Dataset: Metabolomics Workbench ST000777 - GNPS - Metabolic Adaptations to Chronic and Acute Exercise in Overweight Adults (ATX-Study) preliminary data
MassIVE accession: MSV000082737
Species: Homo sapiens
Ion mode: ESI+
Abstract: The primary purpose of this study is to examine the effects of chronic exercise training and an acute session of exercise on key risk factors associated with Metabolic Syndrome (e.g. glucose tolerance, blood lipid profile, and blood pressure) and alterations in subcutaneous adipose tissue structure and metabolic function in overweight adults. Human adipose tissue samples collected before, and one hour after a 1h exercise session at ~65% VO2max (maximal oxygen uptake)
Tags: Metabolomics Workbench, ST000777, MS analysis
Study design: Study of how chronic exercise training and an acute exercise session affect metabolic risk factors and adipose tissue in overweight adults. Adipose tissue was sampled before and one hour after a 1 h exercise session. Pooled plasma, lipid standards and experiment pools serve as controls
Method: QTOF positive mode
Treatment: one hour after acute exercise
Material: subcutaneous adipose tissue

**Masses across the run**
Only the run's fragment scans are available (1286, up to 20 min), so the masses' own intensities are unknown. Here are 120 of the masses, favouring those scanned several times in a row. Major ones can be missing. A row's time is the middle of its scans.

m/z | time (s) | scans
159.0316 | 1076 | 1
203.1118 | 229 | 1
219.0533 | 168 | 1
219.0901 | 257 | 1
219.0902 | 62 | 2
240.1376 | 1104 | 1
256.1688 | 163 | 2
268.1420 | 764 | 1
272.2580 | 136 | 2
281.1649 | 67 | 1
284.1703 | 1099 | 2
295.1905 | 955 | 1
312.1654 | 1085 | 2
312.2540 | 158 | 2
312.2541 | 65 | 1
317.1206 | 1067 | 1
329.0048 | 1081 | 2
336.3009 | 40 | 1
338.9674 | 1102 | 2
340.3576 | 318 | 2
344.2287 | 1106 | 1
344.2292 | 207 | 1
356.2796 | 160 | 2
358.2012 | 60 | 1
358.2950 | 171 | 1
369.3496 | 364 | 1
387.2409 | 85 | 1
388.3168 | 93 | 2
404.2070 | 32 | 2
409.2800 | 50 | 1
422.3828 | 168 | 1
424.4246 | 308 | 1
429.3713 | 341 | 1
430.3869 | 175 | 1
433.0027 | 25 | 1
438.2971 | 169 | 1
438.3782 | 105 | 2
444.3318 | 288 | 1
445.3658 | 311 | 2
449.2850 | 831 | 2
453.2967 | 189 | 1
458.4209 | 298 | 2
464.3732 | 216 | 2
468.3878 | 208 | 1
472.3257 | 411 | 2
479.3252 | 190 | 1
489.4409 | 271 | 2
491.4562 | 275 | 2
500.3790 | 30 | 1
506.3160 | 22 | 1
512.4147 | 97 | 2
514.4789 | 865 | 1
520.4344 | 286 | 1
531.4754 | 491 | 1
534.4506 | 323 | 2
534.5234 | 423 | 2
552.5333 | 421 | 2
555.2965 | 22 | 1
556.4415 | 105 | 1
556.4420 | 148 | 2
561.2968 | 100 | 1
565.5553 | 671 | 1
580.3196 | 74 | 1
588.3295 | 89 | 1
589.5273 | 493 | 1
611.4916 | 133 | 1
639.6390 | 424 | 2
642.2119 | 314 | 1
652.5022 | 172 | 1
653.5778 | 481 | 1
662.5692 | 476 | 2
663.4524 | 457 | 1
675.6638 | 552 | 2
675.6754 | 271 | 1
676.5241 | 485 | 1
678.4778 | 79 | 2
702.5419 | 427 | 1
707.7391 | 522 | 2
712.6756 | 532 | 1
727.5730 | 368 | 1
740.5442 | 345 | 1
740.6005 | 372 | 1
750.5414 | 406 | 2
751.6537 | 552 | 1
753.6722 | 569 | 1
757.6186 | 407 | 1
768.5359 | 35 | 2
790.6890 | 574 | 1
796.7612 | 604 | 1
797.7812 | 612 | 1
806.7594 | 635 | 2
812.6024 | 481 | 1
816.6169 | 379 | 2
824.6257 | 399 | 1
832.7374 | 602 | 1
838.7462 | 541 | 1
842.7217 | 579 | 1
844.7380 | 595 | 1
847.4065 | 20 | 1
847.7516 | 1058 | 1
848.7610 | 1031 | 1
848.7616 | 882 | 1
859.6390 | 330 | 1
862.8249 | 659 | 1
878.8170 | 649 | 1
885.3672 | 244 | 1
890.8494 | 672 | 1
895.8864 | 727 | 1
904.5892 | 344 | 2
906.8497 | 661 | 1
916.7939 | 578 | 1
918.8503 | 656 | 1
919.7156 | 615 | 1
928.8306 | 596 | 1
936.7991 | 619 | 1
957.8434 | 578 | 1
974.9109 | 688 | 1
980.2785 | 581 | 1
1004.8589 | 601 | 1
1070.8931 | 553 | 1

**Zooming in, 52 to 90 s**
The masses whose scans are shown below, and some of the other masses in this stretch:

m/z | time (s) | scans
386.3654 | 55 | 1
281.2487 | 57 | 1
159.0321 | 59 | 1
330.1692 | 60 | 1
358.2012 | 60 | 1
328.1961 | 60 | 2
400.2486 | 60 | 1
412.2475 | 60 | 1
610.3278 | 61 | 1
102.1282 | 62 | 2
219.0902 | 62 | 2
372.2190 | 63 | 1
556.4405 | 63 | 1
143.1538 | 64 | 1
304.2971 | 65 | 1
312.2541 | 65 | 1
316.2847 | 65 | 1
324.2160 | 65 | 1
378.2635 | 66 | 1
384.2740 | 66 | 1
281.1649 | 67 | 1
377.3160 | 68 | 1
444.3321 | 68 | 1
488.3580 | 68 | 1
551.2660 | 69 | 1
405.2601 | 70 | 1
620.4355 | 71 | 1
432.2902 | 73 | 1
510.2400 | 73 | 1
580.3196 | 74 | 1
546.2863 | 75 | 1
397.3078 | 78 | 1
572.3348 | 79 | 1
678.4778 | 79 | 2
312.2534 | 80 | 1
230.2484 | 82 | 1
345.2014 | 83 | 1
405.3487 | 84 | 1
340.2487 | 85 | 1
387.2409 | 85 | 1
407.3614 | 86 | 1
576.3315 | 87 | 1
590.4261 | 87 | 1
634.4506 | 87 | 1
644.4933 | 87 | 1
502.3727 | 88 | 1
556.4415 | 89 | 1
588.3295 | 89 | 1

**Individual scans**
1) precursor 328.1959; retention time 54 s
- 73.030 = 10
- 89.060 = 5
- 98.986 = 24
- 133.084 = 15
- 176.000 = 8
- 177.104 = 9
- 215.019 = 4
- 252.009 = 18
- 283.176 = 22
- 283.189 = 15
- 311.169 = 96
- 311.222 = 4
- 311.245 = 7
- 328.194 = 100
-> Tentatively O=COCCOCCOCCOCCOCCOCCO (C13H26O8, [M+NH4]+). This scan alone may not settle the call. Estimated probability 0.55.
Structure candidates for C13H26O8 [M+NH4]+, most likely first: O=COCCOCCOCCOCCOCCOCCO: 0.55; other: 0.45
Peak assignments: 328.194 C13H30NO8+ precursor; 311.169 C13H27O8+; 283.176 C12H27O7+; 89.060 C4H9O2+

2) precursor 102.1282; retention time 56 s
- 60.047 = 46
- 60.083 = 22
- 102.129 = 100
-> Tentative composition C6H16N+.

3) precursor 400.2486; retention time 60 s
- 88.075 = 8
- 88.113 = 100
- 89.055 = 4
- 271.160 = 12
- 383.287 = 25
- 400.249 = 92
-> Fragments with one fitting formula: 88.113 C5H14N+, 88.075 C4H10NO+.

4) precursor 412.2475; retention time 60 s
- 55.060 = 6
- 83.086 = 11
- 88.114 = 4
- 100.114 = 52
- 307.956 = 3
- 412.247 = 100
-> Tentative composition C25H34NO4+. This scan alone may not settle the call.

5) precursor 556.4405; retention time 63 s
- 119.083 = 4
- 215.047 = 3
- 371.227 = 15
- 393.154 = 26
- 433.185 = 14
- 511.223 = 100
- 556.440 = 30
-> Tentative composition C28H62NO9+. Much of the strong signal is not assigned to this ion.

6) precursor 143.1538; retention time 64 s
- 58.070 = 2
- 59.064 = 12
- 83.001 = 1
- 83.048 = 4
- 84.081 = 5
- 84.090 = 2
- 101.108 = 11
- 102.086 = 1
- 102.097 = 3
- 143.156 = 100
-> Neutral losses: C3H9N to 84.081. Fragments with one fitting formula: 101.108 C5H13N2+, 84.081 C5H10N+.

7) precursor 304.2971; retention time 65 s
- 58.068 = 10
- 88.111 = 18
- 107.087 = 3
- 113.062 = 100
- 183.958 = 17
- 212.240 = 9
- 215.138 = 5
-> Ion formula C21H38N+; adduct and structure open.

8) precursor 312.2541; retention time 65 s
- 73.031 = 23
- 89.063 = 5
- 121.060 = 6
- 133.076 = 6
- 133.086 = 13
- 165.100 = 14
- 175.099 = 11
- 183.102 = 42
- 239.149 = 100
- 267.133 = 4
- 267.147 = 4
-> Ion formula C18H34NO3+; adduct and structure open.

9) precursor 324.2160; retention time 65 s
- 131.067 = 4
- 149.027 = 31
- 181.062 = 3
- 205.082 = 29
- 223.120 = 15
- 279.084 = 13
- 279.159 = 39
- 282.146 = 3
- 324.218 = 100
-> Ion formula C18H30NO4+; adduct and structure open. This scan alone may not settle the call.

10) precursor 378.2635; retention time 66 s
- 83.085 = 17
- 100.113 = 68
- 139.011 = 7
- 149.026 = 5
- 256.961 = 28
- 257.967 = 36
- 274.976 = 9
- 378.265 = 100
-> C22H36NO4+; most likely C22H35NO4 as [M+H]+. No structure assigned. Estimated probability 0.84.
Structure candidates for C22H35NO4 [M+H]+, most likely first: CCCCCCCCOC(=O)c1ccccc1C(=O)OCCN(CC)CC: 0.17; other: 0.83
Peak assignments: 378.265 C22H36NO4+ precursor; 100.113 C6H14N+; 83.085 C6H11+

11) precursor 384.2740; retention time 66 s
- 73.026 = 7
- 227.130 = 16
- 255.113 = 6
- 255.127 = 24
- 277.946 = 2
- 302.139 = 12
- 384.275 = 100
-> Tentative composition C21H38NO5+. This scan alone may not settle the call.

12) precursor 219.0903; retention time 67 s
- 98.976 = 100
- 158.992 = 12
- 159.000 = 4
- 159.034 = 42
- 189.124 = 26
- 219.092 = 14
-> Reads as metal adduct ion. Estimated probability 0.71.

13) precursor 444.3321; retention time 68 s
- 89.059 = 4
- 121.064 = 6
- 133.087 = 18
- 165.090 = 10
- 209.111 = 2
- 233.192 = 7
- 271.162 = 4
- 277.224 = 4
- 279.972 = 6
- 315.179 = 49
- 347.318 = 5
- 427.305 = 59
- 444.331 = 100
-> [M+NH4]+ of C24H42O6; a weak lead is CC(C)(C)CC(C)(C)c1ccc(OCCOCCOCCOCCOCCO)cc1 or something close to it. Estimated probability 0.52.
Structure candidates for C24H42O6 [M+NH4]+, most likely first: CC(C)(C)CC(C)(C)c1ccc(OCCOCCOCCOCCOCCO)cc1: 0.44; other: 0.56
Peak assignments: 444.331 C24H46NO6+ precursor; 427.305 C24H43O6+; 315.179 C16H27O6+; 233.192 C16H25O+; 121.064 C8H9O+

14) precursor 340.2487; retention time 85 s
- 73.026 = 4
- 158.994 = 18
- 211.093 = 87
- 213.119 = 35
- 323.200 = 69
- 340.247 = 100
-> Tentative composition C19H34NO4+. This scan alone may not settle the call.

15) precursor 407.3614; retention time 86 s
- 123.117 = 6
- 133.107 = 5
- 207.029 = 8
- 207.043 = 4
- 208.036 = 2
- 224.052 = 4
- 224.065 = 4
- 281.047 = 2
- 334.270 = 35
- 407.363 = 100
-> Tentative composition C25H47N2O2+.

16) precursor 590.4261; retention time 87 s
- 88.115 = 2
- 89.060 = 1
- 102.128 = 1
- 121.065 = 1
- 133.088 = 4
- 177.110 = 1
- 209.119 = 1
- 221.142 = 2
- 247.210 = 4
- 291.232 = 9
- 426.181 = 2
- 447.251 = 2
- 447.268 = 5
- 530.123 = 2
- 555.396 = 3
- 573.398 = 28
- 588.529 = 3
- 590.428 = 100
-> [M+NH4]+ of C31H56O9; a weak lead is CCCCCCCCCc1ccc(OCCOCCOCCOCCOCCOCCOCCOCCO)cc1 or something close to it. Estimated probability 0.52.
Structure candidates for C31H56O9 [M+NH4]+, most likely first: CCCCCCCCCc1ccc(OCCOCCOCCOCCOCCOCCOCCOCCO)cc1: 0.43; CCCCCCC(C)(C)c1ccc(OCCOCCOCCOCCOCCOCCOCCOCCO)cc1: 0.11; CCCCC(CCCC)c1ccc(OCCOCCOCCOCCOCCOCCOCCOCCO)cc1: 0.04; CCC(C)CCC(CC)c1ccc(OCCOCCOCCOCCOCCOCCOCCOCCO)cc1: 0.04; other: 0.38
Peak assignments: 590.428 C31H60NO9+ precursor; 573.398 C31H57O9+; 291.232 C19H31O2+; 209.119 C12H17O3+; 121.065 C8H9O+

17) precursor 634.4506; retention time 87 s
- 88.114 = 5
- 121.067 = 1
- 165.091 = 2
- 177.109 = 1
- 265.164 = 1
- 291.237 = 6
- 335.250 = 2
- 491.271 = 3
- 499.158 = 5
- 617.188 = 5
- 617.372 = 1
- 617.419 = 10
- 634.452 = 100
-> Ion formula C33H64NO10+; adduct and structure open. This scan alone may not settle the call.

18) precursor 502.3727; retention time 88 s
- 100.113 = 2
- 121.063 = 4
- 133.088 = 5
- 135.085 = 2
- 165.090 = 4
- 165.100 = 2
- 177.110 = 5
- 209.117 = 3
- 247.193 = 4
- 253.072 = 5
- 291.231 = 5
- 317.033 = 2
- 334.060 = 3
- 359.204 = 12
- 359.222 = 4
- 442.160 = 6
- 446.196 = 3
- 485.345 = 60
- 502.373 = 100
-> C27H52NO7+; most likely C27H48O7 as [M+NH4]+. No structure assigned. Estimated probability 0.86. Class: Benzene and substituted derivatives.
Structure candidates for C27H48O7 [M+NH4]+, most likely first: CCCCCCC(C)(C)c1ccc(OCCOCCOCCOCCOCCOCCO)cc1: 0.13; CCCCCCCCCc1ccc(OCCOCCOCCOCCOCCOCCO)cc1: 0.12; other: 0.75
Peak assignments: 502.373 C27H52NO7+ precursor; 485.345 C27H49O7+; 359.204 C18H31O7+; 209.117 C12H17O3+

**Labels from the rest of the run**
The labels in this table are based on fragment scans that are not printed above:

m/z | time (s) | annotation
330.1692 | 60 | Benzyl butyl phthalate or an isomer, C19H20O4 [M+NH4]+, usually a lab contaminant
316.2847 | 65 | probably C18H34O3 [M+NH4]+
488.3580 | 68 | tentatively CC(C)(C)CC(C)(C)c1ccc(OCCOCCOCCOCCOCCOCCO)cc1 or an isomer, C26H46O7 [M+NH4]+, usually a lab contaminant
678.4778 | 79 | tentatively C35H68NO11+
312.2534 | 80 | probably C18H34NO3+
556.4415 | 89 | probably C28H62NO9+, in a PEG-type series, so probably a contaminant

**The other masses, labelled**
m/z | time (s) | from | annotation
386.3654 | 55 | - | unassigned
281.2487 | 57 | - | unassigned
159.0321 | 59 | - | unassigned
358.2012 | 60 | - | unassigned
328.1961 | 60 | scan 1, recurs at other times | tentatively O=COCCOCCOCCOCCOCCOCCO, C13H26O8 [M+NH4]+, usually a lab contaminant (perhaps background, or a peak's tail)
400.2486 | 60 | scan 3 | unassigned
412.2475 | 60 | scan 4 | tentatively C25H34NO4+
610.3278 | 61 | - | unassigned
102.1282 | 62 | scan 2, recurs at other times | tentatively C6H16N+ (perhaps background, or a peak's tail)
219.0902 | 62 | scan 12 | probably a metal adduct ion
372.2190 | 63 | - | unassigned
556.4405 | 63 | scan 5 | tentatively C28H62NO9+ (the spectrum may be mixed), in a PEG-type series, so probably a contaminant
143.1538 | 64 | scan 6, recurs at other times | unassigned (perhaps background, or a peak's tail)
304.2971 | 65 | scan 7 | probably C21H38N+
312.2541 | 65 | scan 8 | probably C18H34NO3+
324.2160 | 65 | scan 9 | probably C18H30NO4+
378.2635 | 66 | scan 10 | probably C22H35NO4 [M+H]+
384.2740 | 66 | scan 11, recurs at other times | tentatively C21H38NO5+ (perhaps background, or a peak's tail)
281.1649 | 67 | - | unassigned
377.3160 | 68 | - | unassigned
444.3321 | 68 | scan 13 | tentatively CC(C)(C)CC(C)(C)c1ccc(OCCOCCOCCOCCOCCO)cc1 or an isomer, C24H42O6 [M+NH4]+, usually a lab contaminant
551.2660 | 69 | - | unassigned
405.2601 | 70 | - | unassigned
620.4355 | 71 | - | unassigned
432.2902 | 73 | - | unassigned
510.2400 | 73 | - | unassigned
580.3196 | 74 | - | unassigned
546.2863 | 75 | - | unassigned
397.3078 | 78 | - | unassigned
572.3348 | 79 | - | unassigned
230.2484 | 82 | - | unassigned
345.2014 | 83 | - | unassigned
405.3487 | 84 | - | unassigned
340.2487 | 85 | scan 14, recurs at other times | tentatively C19H34NO4+ (perhaps background, or a peak's tail)
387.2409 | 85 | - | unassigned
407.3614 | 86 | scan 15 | tentatively C25H47N2O2+
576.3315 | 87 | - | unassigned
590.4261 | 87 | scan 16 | tentatively CCCCCCCCCc1ccc(OCCOCCOCCOCCOCCOCCOCCOCCO)cc1 or an isomer, C31H56O9 [M+NH4]+, usually a lab contaminant
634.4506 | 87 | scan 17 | probably C33H64NO10+
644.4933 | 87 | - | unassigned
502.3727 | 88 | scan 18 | probably C27H48O7 [M+NH4]+
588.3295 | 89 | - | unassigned